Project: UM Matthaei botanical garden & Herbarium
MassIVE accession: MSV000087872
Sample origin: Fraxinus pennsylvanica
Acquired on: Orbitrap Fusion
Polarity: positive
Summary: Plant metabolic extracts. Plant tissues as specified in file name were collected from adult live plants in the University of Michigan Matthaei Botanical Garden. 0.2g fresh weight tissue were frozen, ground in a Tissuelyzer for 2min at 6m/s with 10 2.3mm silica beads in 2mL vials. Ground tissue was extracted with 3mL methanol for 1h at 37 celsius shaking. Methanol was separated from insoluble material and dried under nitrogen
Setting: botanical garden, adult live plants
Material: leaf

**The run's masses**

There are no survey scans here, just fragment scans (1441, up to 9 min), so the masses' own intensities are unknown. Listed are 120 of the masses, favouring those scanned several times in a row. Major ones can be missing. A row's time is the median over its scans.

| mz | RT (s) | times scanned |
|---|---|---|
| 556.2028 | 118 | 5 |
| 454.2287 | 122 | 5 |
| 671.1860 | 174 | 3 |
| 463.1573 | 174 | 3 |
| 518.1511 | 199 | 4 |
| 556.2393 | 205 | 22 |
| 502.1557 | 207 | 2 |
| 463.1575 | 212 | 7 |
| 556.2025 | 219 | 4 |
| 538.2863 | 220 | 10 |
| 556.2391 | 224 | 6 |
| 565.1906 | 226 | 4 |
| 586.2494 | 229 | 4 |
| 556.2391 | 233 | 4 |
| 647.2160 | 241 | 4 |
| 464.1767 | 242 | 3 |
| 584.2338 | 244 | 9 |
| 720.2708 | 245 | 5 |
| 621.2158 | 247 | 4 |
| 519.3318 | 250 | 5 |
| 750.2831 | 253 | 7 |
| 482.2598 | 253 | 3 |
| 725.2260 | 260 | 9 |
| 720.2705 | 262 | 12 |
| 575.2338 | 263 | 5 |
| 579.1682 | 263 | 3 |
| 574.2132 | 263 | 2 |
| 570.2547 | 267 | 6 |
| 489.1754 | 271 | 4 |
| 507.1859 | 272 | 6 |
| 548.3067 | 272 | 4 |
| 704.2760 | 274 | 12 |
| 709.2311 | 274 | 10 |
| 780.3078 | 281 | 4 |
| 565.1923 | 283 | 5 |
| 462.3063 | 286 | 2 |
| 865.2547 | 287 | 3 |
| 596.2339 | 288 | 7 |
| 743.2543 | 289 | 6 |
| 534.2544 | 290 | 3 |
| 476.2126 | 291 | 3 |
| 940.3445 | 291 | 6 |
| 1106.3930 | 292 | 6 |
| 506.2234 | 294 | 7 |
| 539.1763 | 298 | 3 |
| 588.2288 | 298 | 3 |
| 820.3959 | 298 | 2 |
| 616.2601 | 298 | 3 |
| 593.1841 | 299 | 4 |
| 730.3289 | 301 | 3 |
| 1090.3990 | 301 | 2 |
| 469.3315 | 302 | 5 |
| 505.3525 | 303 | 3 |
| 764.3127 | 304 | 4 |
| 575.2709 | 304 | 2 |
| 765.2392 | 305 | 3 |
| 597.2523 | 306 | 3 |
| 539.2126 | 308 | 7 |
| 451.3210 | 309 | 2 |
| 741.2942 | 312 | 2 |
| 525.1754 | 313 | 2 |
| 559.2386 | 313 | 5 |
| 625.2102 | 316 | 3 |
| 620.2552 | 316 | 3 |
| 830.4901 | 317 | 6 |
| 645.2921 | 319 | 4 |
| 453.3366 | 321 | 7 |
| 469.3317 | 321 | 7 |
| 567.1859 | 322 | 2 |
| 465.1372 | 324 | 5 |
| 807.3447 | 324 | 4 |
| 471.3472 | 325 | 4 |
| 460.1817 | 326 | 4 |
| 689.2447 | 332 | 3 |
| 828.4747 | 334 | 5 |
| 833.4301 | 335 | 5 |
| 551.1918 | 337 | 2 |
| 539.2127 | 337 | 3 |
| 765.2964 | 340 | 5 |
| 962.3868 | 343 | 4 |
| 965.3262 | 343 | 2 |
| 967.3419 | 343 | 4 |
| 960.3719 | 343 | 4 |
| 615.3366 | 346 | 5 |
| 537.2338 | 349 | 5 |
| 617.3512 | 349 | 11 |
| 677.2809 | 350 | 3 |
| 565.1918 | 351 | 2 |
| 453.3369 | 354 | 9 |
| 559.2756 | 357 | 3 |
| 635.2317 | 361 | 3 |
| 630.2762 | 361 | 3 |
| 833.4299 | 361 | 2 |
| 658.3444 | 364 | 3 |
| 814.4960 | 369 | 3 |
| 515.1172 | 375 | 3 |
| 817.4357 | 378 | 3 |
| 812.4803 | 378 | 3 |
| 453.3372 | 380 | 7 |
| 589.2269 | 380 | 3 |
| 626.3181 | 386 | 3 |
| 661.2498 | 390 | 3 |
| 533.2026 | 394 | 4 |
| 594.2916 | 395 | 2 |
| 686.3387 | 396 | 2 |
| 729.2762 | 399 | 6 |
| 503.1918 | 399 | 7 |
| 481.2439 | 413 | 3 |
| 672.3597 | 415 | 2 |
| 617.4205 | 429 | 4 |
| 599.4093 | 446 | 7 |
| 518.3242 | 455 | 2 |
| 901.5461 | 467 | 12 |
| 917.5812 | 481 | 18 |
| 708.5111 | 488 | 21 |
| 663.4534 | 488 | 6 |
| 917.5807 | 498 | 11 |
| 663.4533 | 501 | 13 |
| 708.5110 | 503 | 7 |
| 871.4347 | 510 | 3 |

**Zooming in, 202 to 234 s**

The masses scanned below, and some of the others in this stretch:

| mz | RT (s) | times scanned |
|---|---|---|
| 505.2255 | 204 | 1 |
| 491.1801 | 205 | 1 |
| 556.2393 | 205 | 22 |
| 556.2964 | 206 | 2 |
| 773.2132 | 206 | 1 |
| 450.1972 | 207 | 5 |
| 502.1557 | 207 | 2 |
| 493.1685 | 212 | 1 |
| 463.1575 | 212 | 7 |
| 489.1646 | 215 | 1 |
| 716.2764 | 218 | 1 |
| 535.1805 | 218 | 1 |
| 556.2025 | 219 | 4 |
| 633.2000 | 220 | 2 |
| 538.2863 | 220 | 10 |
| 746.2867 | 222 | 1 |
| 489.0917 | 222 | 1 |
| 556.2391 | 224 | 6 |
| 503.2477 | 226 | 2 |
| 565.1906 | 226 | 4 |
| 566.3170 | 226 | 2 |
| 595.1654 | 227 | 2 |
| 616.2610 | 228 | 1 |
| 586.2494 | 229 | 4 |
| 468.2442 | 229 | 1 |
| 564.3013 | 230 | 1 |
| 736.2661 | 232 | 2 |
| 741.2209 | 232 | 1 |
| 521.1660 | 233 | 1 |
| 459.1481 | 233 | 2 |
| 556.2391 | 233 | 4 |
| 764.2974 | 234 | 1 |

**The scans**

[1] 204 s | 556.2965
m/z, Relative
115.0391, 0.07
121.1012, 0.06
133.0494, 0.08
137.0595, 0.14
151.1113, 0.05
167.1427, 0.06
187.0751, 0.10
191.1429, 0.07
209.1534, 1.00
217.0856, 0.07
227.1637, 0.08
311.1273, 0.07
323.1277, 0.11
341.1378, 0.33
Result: Likely formula C24H42O13 ([M+NH4]+, ion C24H46NO13+). Confidence 0.98.
Peak assignments: 115.0391: C5H7O3+; 121.1012: C9H13+; 133.0494: C5H9O4+; 137.0595: C8H9O2+; 151.1113: C10H15O+; 167.1427: C11H19O+; 187.0751: C12H11O2+; 191.1429: C13H19O+; 209.1534: C13H21O2+; 217.0856: C13H13O3+; 227.1637: C13H23O3+

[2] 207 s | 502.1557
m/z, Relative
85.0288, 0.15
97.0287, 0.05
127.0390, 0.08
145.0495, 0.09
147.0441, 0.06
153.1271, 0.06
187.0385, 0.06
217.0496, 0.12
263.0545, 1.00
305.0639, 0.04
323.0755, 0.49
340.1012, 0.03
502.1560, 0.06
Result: Likely formula C21H24O13 ([M+NH4]+, ion C21H28NO13+). Confidence 0.99.
Structure candidates for C21H24O13 [M+NH4]+, most likely first: O=C1CC(c2ccc(O)cc2)C2(O1)C(=O)OC1C(OC3OC(CO)C(O)C(O)C3O)COC12O (7%); O=C1CC(c2ccc(O)cc2)C2(O1)C(=O)OC1C(O)COC12OC1OC(CO)C(O)C(O)C1O (4%); not listed (89%)
Peak assignments: 85.0288: C4H5O2+; 97.0287: C5H5O2+; 127.0390: C6H7O3+; 145.0495: C6H9O4+; 147.0441: C9H7O2+; 153.1271: C10H17O+; 187.0385: C11H7O3+; 217.0496: C12H9O4+; 263.0545: C13H11O6+; 323.0755: C15H15O8+ (loss of C6H13NO5); 502.1560: precursor

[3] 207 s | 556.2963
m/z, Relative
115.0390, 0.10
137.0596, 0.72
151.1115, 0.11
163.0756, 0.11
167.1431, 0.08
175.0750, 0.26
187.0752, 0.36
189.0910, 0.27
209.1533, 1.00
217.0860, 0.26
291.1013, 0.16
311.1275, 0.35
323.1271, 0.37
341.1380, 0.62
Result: Likely formula C24H42O13 ([M+NH4]+, ion C24H46NO13+). Confidence 0.97.
Peak assignments: 115.0390: C5H7O3+; 137.0596: C8H9O2+; 151.1115: C10H15O+; 163.0756: C10H11O2+; 167.1431: C11H19O+; 175.0750: C11H11O2+; 187.0752: C12H11O2+; 189.0910: C12H13O2+; 209.1533: C13H21O2+; 217.0860: C13H13O3+; 291.1013: C19H15O3+

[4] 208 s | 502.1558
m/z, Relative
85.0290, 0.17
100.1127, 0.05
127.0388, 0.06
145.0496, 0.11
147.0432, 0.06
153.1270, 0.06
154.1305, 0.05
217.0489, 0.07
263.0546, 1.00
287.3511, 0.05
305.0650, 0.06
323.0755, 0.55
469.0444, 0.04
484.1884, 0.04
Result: Likely formula C21H24O13 ([M+NH4]+, ion C21H28NO13+). Confidence 0.97. Likely class: Organooxygen compounds.
Structure candidates for C21H24O13 [M+NH4]+, most likely first: O=C1CC(c2ccc(O)cc2)C2(O1)C(=O)OC1C(OC3OC(CO)C(O)C(O)C3O)COC12O (7%); O=C1CC(c2ccc(O)cc2)C2(O1)C(=O)OC1C(O)COC12OC1OC(CO)C(O)C(O)C1O (4%); not listed (89%)
Peak assignments: 85.0290: C4H5O2+; 127.0388: C6H7O3+; 145.0496: C6H9O4+; 147.0432: C9H7O2+; 153.1270: C10H17O+; 217.0489: C12H9O4+; 263.0546: C13H11O6+; 305.0650: C15H13O7+ (loss of C6H15NO6); 323.0755: C15H15O8+ (loss of C6H13NO5)

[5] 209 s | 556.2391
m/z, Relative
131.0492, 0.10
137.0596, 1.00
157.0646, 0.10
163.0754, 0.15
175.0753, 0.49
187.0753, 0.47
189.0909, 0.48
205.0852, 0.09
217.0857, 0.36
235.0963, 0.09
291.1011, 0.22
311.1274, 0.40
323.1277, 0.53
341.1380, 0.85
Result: Level 2: C26H34O12 | [M+NH4]+ | C1(CO)C(c2ccc(OC3OC(CO)C(O)C(O)C3O)c(OC)c2)OCC1C(O)c1ccc(O)c(OC)c1 Ambiguous: olivil 4-O-glucopyranoside (COc1cc(CC2(O)COC(c3ccc(OC4OC(CO)C(O)C(O)C4O)c(OC)c3)C2CO)ccc1O) fits too.
Peak assignments: 137.0596: C8H9O2+; 157.0646: C11H9O+; 163.0754: C10H11O2+; 175.0753: C11H11O2+; 187.0753: C12H11O2+; 189.0909: C12H13O2+; 205.0852: C12H13O3+; 217.0857: C13H13O3+; 291.1011: C19H15O3+

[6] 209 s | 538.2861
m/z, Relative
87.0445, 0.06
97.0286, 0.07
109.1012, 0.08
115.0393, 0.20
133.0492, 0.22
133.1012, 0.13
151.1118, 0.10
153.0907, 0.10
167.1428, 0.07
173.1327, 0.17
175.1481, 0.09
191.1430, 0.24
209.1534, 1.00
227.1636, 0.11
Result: Likely formula C24H40O12 ([M+NH4]+, ion C24H44NO12+). Confidence 0.99.
Peak assignments: 87.0445: C4H7O2+; 97.0286: C5H5O2+; 109.1012: C8H13+; 115.0393: C5H7O3+; 133.0492: C5H9O4+; 133.1012: C10H13+; 151.1118: C10H15O+; 153.0907: C9H13O2+; 167.1428: C11H19O+; 173.1327: C13H17+; 175.1481: C13H19+; 191.1430: C13H19O+; 209.1534: C13H21O2+; 227.1636: C13H23O3+

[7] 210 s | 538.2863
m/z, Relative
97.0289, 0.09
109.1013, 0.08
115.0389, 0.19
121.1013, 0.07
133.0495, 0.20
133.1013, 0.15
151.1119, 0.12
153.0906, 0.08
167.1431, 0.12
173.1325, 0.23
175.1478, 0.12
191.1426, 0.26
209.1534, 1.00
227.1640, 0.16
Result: Likely formula C24H40O12 ([M+NH4]+, ion C24H44NO12+). Confidence 0.99.
Peak assignments: 97.0289: C5H5O2+; 109.1013: C8H13+; 115.0389: C5H7O3+; 121.1013: C9H13+; 133.0495: C5H9O4+; 133.1013: C10H13+; 151.1119: C10H15O+; 153.0906: C9H13O2+; 167.1431: C11H19O+; 173.1325: C13H17+; 175.1478: C13H19+; 191.1426: C13H19O+; 209.1534: C13H21O2+; 227.1640: C13H23O3+

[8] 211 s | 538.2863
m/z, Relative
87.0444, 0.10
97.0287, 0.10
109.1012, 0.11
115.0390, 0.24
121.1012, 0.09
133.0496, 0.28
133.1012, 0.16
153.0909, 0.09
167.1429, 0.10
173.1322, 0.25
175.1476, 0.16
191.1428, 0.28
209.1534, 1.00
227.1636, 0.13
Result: Likely formula C24H40O12 ([M+NH4]+, ion C24H44NO12+). Confidence 0.99.
Peak assignments: 87.0444: C4H7O2+; 97.0287: C5H5O2+; 109.1012: C8H13+; 115.0390: C5H7O3+; 121.1012: C9H13+; 133.0496: C5H9O4+; 133.1012: C10H13+; 153.0909: C9H13O2+; 167.1429: C11H19O+; 173.1322: C13H17+; 175.1476: C13H19+; 191.1428: C13H19O+; 209.1534: C13H21O2+; 227.1636: C13H23O3+

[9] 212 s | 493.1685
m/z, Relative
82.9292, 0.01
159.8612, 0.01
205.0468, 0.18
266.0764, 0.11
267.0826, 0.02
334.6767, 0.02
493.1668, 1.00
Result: Likely formula C22H30O11 ([M+Na]+, ion C22H30NaO11+). Confidence 0.97.
Structure candidates for C22H30O11 [M+Na]+, most likely first: COc1cc(C(O)C(CO)Oc2c(OC)cc(C(O)C(O)CO)cc2OC)cc(OC)c1O (in silico) (18%); not listed (82%)
Peak assignments: 205.0468: C9H10NaO4+; 266.0764: C11H15NaO6+•; 493.1668: precursor

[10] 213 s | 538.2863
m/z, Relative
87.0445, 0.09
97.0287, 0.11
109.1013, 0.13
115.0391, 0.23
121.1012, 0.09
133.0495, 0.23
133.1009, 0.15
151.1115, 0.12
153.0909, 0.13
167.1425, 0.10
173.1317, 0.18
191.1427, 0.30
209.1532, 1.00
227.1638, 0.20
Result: Likely formula C24H40O12 ([M+NH4]+, ion C24H44NO12+). Confidence 0.98.
Peak assignments: 87.0445: C4H7O2+; 97.0287: C5H5O2+; 109.1013: C8H13+; 115.0391: C5H7O3+; 121.1012: C9H13+; 133.0495: C5H9O4+; 133.1009: C10H13+; 151.1115: C10H15O+; 153.0909: C9H13O2+; 167.1425: C11H19O+; 173.1317: C13H17+; 191.1427: C13H19O+; 209.1532: C13H21O2+; 227.1638: C13H23O3+

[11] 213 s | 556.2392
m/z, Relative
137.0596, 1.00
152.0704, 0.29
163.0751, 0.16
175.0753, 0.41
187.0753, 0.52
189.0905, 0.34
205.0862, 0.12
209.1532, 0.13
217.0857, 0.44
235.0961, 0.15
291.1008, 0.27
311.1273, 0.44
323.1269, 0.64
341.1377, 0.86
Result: The ion is C26H38NO12+. Confidence 1.00.
Peak assignments: 137.0596: C8H9O2+; 152.0704: C8H10NO2+; 163.0751: C10H11O2+; 175.0753: C11H11O2+; 187.0753: C12H11O2+; 189.0905: C12H13O2+; 205.0862: C12H13O3+; 209.1532: C13H21O2+; 217.0857: C13H13O3+; 235.0961: C13H15O4+; 291.1008: C19H15O3+

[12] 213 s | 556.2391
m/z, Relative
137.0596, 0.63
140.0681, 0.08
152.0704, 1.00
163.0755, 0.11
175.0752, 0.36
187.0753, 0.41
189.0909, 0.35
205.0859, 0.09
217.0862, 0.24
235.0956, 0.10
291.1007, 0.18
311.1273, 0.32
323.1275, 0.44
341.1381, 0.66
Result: The ion is C26H38NO12+. Confidence 1.00. Likely class: Lignan glycosides.
Peak assignments: 137.0596: C8H9O2+; 152.0704: C8H10NO2+; 163.0755: C10H11O2+; 175.0752: C11H11O2+; 187.0753: C12H11O2+; 189.0909: C12H13O2+; 205.0859: C12H13O3+; 217.0862: C13H13O3+; 235.0956: C13H15O4+; 291.1007: C19H15O3+

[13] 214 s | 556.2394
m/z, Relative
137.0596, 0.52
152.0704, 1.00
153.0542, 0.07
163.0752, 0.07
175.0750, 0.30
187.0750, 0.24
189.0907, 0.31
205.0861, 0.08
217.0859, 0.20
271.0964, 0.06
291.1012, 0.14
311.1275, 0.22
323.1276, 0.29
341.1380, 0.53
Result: The ion is C26H38NO12+. Confidence 1.00. Likely class: Lignan glycosides.
Peak assignments: 137.0596: C8H9O2+; 152.0704: C8H10NO2+; 153.0542: C8H9O3+; 163.0752: C10H11O2+; 175.0750: C11H11O2+; 187.0750: C12H11O2+; 189.0907: C12H13O2+; 205.0861: C12H13O3+; 217.0859: C13H13O3+; 271.0964: C16H15O4+; 291.1012: C19H15O3+

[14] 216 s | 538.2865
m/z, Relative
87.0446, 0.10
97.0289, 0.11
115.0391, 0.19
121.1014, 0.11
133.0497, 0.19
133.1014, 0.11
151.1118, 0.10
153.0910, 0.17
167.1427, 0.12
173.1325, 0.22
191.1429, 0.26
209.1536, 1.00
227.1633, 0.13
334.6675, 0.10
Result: Likely formula C24H40O12 ([M+NH4]+, ion C24H44NO12+). Confidence 0.96.
Peak assignments: 87.0446: C4H7O2+; 97.0289: C5H5O2+; 115.0391: C5H7O3+; 121.1014: C9H13+; 133.0497: C5H9O4+; 133.1014: C10H13+; 151.1118: C10H15O+; 153.0910: C9H13O2+; 167.1427: C11H19O+; 173.1325: C13H17+; 191.1429: C13H19O+; 209.1536: C13H21O2+; 227.1633: C13H23O3+

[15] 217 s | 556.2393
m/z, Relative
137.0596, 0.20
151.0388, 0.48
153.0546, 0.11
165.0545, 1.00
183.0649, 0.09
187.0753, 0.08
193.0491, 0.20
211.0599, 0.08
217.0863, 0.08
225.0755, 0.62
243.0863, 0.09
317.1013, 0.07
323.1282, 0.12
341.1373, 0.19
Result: Likely formula C26H34O12 ([M+NH4]+, ion C26H38NO12+). Confidence 1.00.
Peak assignments: 137.0596: C8H9O2+; 151.0388: C8H7O3+; 153.0546: C8H9O3+; 165.0545: C9H9O3+; 183.0649: C9H11O4+; 187.0753: C12H11O2+; 193.0491: C10H9O4+; 211.0599: C10H11O5+; 217.0863: C13H13O3+; 225.0755: C11H13O5+; 243.0863: C11H15O6+; 317.1013: C17H17O6+

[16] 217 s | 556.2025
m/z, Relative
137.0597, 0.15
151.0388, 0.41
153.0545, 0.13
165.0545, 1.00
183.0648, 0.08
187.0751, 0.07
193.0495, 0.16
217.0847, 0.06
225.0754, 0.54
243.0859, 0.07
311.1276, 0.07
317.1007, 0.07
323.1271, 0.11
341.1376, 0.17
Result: Likely formula C25H30O13 ([M+NH4]+, ion C25H34NO13+). Confidence 0.99.
Structure candidates for C25H30O13 [M+NH4]+, most likely first: CC=C1C2OC=C(C(=O)OC)C1CC(=O)OCC(c1ccc(O)c(O)c1)OCC1OC(O2)C(O)C(O)C1O (12%); not listed (88%)
Peak assignments: 137.0597: C8H9O2+; 151.0388: C8H7O3+; 153.0545: C8H9O3+; 165.0545: C9H9O3+; 183.0648: C9H11O4+; 187.0751: C12H11O2+; 193.0495: C10H9O4+; 217.0847: C13H13O3+; 225.0754: C11H13O5+; 243.0859: C11H15O6+; 311.1276: C19H19O4+; 317.1007: C17H17O6+; 341.1376: C20H21O5+

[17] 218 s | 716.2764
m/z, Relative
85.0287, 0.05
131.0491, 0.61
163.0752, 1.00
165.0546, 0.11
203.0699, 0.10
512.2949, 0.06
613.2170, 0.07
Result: Tentatively COc1cc(C2OCC3(O)C(c4ccc(OC5OC(CO)C(O)C(O)C5O)c(OC)c4)OCC23)ccc1OC1OC(CO)C(O)C(O)C1O or a related isomer (C32H42O17, [M+NH4]+). Confidence 0.52.
Structure candidates for C32H42O17 [M+NH4]+, most likely first: COc1cc(C2OCC3(O)C(c4ccc(OC5OC(CO)C(O)C(O)C5O)c(OC)c4)OCC23)ccc1OC1OC(CO)C(O)C(O)C1O (41%); not listed (59%)
Peak assignments: 85.0287: C4H5O2+; 131.0491: C9H7O+; 163.0752: C10H11O2+; 165.0546: C9H9O3+; 203.0699: C12H11O3+

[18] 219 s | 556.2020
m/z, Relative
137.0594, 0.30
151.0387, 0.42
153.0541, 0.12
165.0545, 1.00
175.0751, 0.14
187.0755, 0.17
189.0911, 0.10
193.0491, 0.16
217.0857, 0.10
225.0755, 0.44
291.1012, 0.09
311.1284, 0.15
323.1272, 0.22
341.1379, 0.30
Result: Likely formula C25H30O13 ([M+NH4]+, ion C25H34NO13+). Confidence 0.98.
Structure candidates for C25H30O13 [M+NH4]+, most likely first: CC=C1C2OC=C(C(=O)OC)C1CC(=O)OCC(c1ccc(O)c(O)c1)OCC1OC(O2)C(O)C(O)C1O (12%); not listed (88%)
Peak assignments: 137.0594: C8H9O2+; 151.0387: C8H7O3+; 153.0541: C8H9O3+; 165.0545: C9H9O3+; 175.0751: C11H11O2+; 187.0755: C12H11O2+; 189.0911: C12H13O2+; 193.0491: C10H9O4+; 217.0857: C13H13O3+; 225.0755: C11H13O5+; 291.1012: C19H15O3+; 311.1284: C19H19O4+; 341.1379: C20H21O5+

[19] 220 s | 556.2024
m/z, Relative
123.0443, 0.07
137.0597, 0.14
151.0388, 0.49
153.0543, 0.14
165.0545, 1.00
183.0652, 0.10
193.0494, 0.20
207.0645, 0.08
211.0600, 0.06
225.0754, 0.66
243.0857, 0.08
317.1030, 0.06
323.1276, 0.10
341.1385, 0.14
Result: Likely formula C25H30O13 ([M+NH4]+, ion C25H34NO13+). Confidence 0.99.
Structure candidates for C25H30O13 [M+NH4]+, most likely first: CC=C1C2OC=C(C(=O)OC)C1CC(=O)OCC(c1ccc(O)c(O)c1)OCC1OC(O2)C(O)C(O)C1O (12%); not listed (88%)
Peak assignments: 123.0443: C7H7O2+; 137.0597: C8H9O2+; 151.0388: C8H7O3+; 153.0543: C8H9O3+; 165.0545: C9H9O3+; 183.0652: C9H11O4+; 193.0494: C10H9O4+; 207.0645: C11H11O4+; 211.0600: C10H11O5+; 225.0754: C11H13O5+; 243.0857: C11H15O6+; 317.1030: C17H17O6+; 341.1385: C20H21O5+

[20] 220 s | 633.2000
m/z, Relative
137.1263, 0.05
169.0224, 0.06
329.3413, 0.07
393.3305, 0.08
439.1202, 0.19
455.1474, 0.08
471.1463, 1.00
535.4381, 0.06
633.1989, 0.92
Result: The ion is C34H33O12+. This scan alone may not settle the call.

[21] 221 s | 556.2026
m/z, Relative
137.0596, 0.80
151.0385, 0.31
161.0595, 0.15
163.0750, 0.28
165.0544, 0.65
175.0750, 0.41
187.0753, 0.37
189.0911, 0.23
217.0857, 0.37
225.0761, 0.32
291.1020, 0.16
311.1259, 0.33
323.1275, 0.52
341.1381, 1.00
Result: Likely formula C25H30O13 ([M+NH4]+, ion C25H34NO13+). Confidence 0.91.
Structure candidates for C25H30O13 [M+NH4]+, most likely first: CC=C1C2OC=C(C(=O)OC)C1CC(=O)OCC(c1ccc(O)c(O)c1)OCC1OC(O2)C(O)C(O)C1O (11%); not listed (89%)
Peak assignments: 137.0596: C8H9O2+; 151.0385: C8H7O3+; 161.0595: C10H9O2+; 163.0750: C10H11O2+; 165.0544: C9H9O3+; 175.0750: C11H11O2+; 187.0753: C12H11O2+; 189.0911: C12H13O2+; 217.0857: C13H13O3+; 225.0761: C11H13O5+; 291.1020: C19H15O3+; 341.1381: C20H21O5+

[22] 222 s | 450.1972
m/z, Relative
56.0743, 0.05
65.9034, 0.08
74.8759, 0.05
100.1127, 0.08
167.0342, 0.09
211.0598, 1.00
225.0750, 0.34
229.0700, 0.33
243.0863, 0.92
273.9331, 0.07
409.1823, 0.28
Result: Ion formula probably C19H32NO11+. Confidence 0.75.
Peak assignments: 167.0342: C8H7O4+; 211.0598: C10H11O5+; 225.0750: C11H13O5+; 229.0700: C10H13O6+; 243.0863: C11H15O6+

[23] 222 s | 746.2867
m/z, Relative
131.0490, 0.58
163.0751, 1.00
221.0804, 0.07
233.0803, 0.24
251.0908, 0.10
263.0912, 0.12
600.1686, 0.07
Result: Likely formula C33H44O18 ([M+NH4]+, ion C33H48NO18+). Confidence 0.99.
Peak assignments: 131.0490: C9H7O+; 163.0751: C10H11O2+; 221.0804: C12H13O4+; 233.0803: C13H13O4+; 251.0908: C13H15O5+; 263.0912: C14H15O5+

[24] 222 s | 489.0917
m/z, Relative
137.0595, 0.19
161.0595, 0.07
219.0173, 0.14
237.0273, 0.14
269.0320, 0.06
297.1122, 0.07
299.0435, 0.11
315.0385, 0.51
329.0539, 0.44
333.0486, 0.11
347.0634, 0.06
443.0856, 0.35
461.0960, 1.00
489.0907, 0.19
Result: Neutral losses: CO to 461.0960, CH2O2 to 443.0856. Formula: undetermined. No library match.

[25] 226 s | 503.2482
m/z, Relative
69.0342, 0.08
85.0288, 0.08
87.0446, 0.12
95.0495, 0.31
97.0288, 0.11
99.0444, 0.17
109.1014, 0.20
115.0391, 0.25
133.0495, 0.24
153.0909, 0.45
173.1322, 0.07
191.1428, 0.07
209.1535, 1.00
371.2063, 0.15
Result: The ion is C24H39O11+. Confidence 1.00.
Peak assignments: 69.0342: C4H5O+; 85.0288: C4H5O2+; 87.0446: C4H7O2+; 95.0495: C6H7O+; 97.0288: C5H5O2+; 99.0444: C5H7O2+; 109.1014: C8H13+; 115.0391: C5H7O3+; 133.0495: C5H9O4+; 153.0909: C9H13O2+; 173.1322: C13H17+; 191.1428: C13H19O+; 209.1535: C13H21O2+; 371.2063: C19H31O7+ (loss of C5H8O4)

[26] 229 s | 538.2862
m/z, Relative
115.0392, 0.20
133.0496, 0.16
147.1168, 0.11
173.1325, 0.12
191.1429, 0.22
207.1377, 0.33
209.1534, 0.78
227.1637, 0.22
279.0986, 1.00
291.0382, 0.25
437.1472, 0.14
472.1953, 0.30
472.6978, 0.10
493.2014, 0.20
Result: Ion formula probably C24H44NO12+. Confidence 0.85.
Structure candidates for C24H40O12 [M+NH4]+, most likely first: 7,8-Dihydrovomifoliol 9-[apiosyl-(1->6)-glucoside], CC1=CC(=O)CC(C)(C)C1(O)CCC(C)OC1OC(COC2OCC(O)(CO)C2O)C(O)C(O)C1O (7%); CC(C=CC1(O)C(C)CC(=O)CC1(C)C)OC1OC(CO)C(O)C(O)C1OC1OCC(O)(CO)C1O (4%); CC1=CC(=O)CC(C)(C)C1(O)CCC(C)OC1OC(COC2OC(CO)C(O)C2O)C(O)C(O)C1O (4%); CC(C=CC12OC1(C)CC(O)CC2(C)C)OC1OC(CO)C(O)C(O)C1OC1OCC(O)(CO)C1O (3%); not listed (82%)
Peak assignments: 115.0392: C5H7O3+; 133.0496: C5H9O4+; 147.1168: C11H15+; 173.1325: C13H17+; 191.1429: C13H19O+; 207.1377: C13H19O2+; 209.1534: C13H21O2+; 227.1637: C13H23O3+

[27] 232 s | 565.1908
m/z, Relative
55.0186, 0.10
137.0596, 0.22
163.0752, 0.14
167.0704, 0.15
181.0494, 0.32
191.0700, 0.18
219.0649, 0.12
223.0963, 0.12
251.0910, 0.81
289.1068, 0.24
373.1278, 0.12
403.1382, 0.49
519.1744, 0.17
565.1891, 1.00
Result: The ion is C27H33O13+. Confidence 1.00.
Peak assignments: 55.0186: C3H3O+; 137.0596: C8H9O2+; 163.0752: C10H11O2+; 167.0704: C9H11O3+; 181.0494: C9H9O4+; 191.0700: C11H11O3+; 219.0649: C12H11O4+; 223.0963: C12H15O4+; 251.0910: C13H15O5+; 289.1068: C16H17O5+; 373.1278: C20H21O7+ (loss of C7H12O6); 403.1382: C21H23O8+ (loss of C6H10O5); 565.1891: precursor

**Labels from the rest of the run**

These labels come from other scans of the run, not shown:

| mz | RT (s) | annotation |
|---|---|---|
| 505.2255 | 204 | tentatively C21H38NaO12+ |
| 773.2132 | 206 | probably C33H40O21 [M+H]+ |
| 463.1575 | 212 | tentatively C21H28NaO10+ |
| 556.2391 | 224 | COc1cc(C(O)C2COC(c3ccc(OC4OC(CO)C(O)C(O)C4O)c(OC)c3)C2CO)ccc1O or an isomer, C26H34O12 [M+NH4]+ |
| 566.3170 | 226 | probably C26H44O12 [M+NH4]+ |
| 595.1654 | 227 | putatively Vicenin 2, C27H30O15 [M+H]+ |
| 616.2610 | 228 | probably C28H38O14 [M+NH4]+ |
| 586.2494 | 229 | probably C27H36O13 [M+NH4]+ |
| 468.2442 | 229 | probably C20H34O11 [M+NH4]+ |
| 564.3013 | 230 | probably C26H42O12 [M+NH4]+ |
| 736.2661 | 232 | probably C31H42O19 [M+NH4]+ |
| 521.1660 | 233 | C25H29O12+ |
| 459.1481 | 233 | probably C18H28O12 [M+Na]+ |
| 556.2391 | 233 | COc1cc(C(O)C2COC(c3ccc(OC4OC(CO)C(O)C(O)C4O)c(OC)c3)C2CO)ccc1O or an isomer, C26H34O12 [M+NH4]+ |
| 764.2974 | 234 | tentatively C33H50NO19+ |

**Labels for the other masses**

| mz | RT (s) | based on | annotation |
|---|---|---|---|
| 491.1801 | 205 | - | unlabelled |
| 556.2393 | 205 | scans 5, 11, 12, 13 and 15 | putatively COc1cc(C(O)C2COC(c3ccc(OC4OC(CO)C(O)C(O)C4O)c(OC)c3)C2CO)ccc1O or an isomer, C26H34O12 [M+NH4]+ |
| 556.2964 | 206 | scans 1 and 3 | probably C24H42O13 [M+NH4]+ |
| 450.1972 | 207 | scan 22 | tentatively C19H32NO11+ |
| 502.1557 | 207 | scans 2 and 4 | probably C21H24O13 [M+NH4]+ |
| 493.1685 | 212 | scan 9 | probably C22H30O11 [M+Na]+ |
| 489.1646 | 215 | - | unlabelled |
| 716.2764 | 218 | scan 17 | tentatively COc1cc(C2OCC3(O)C(c4ccc(OC5OC(CO)C(O)C(O)C5O)c(OC)c4)OCC23)ccc1OC1OC(CO)C(O)C(O)C1O or an isomer, C32H42O17 [M+NH4]+ |
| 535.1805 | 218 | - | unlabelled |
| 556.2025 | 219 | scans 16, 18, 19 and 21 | probably C25H30O13 [M+NH4]+ |
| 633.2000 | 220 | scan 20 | probably C34H33O12+ |
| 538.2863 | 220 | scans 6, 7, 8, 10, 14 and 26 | probably C24H40O12 [M+NH4]+ |
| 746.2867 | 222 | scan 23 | probably C33H44O18 [M+NH4]+ |
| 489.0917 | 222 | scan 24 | unlabelled |
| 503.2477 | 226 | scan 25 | C24H39O11+ |
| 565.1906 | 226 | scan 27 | C27H33O13+ |
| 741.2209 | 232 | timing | probably [M+Na]+ of the molecule that gives 736.2661 (C31H42O19) |

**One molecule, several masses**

- At 232 s, 2 masses probably come from one molecule, C31H42O19: 736.2661 [M+NH4]+ and 741.2209 [M+Na]+.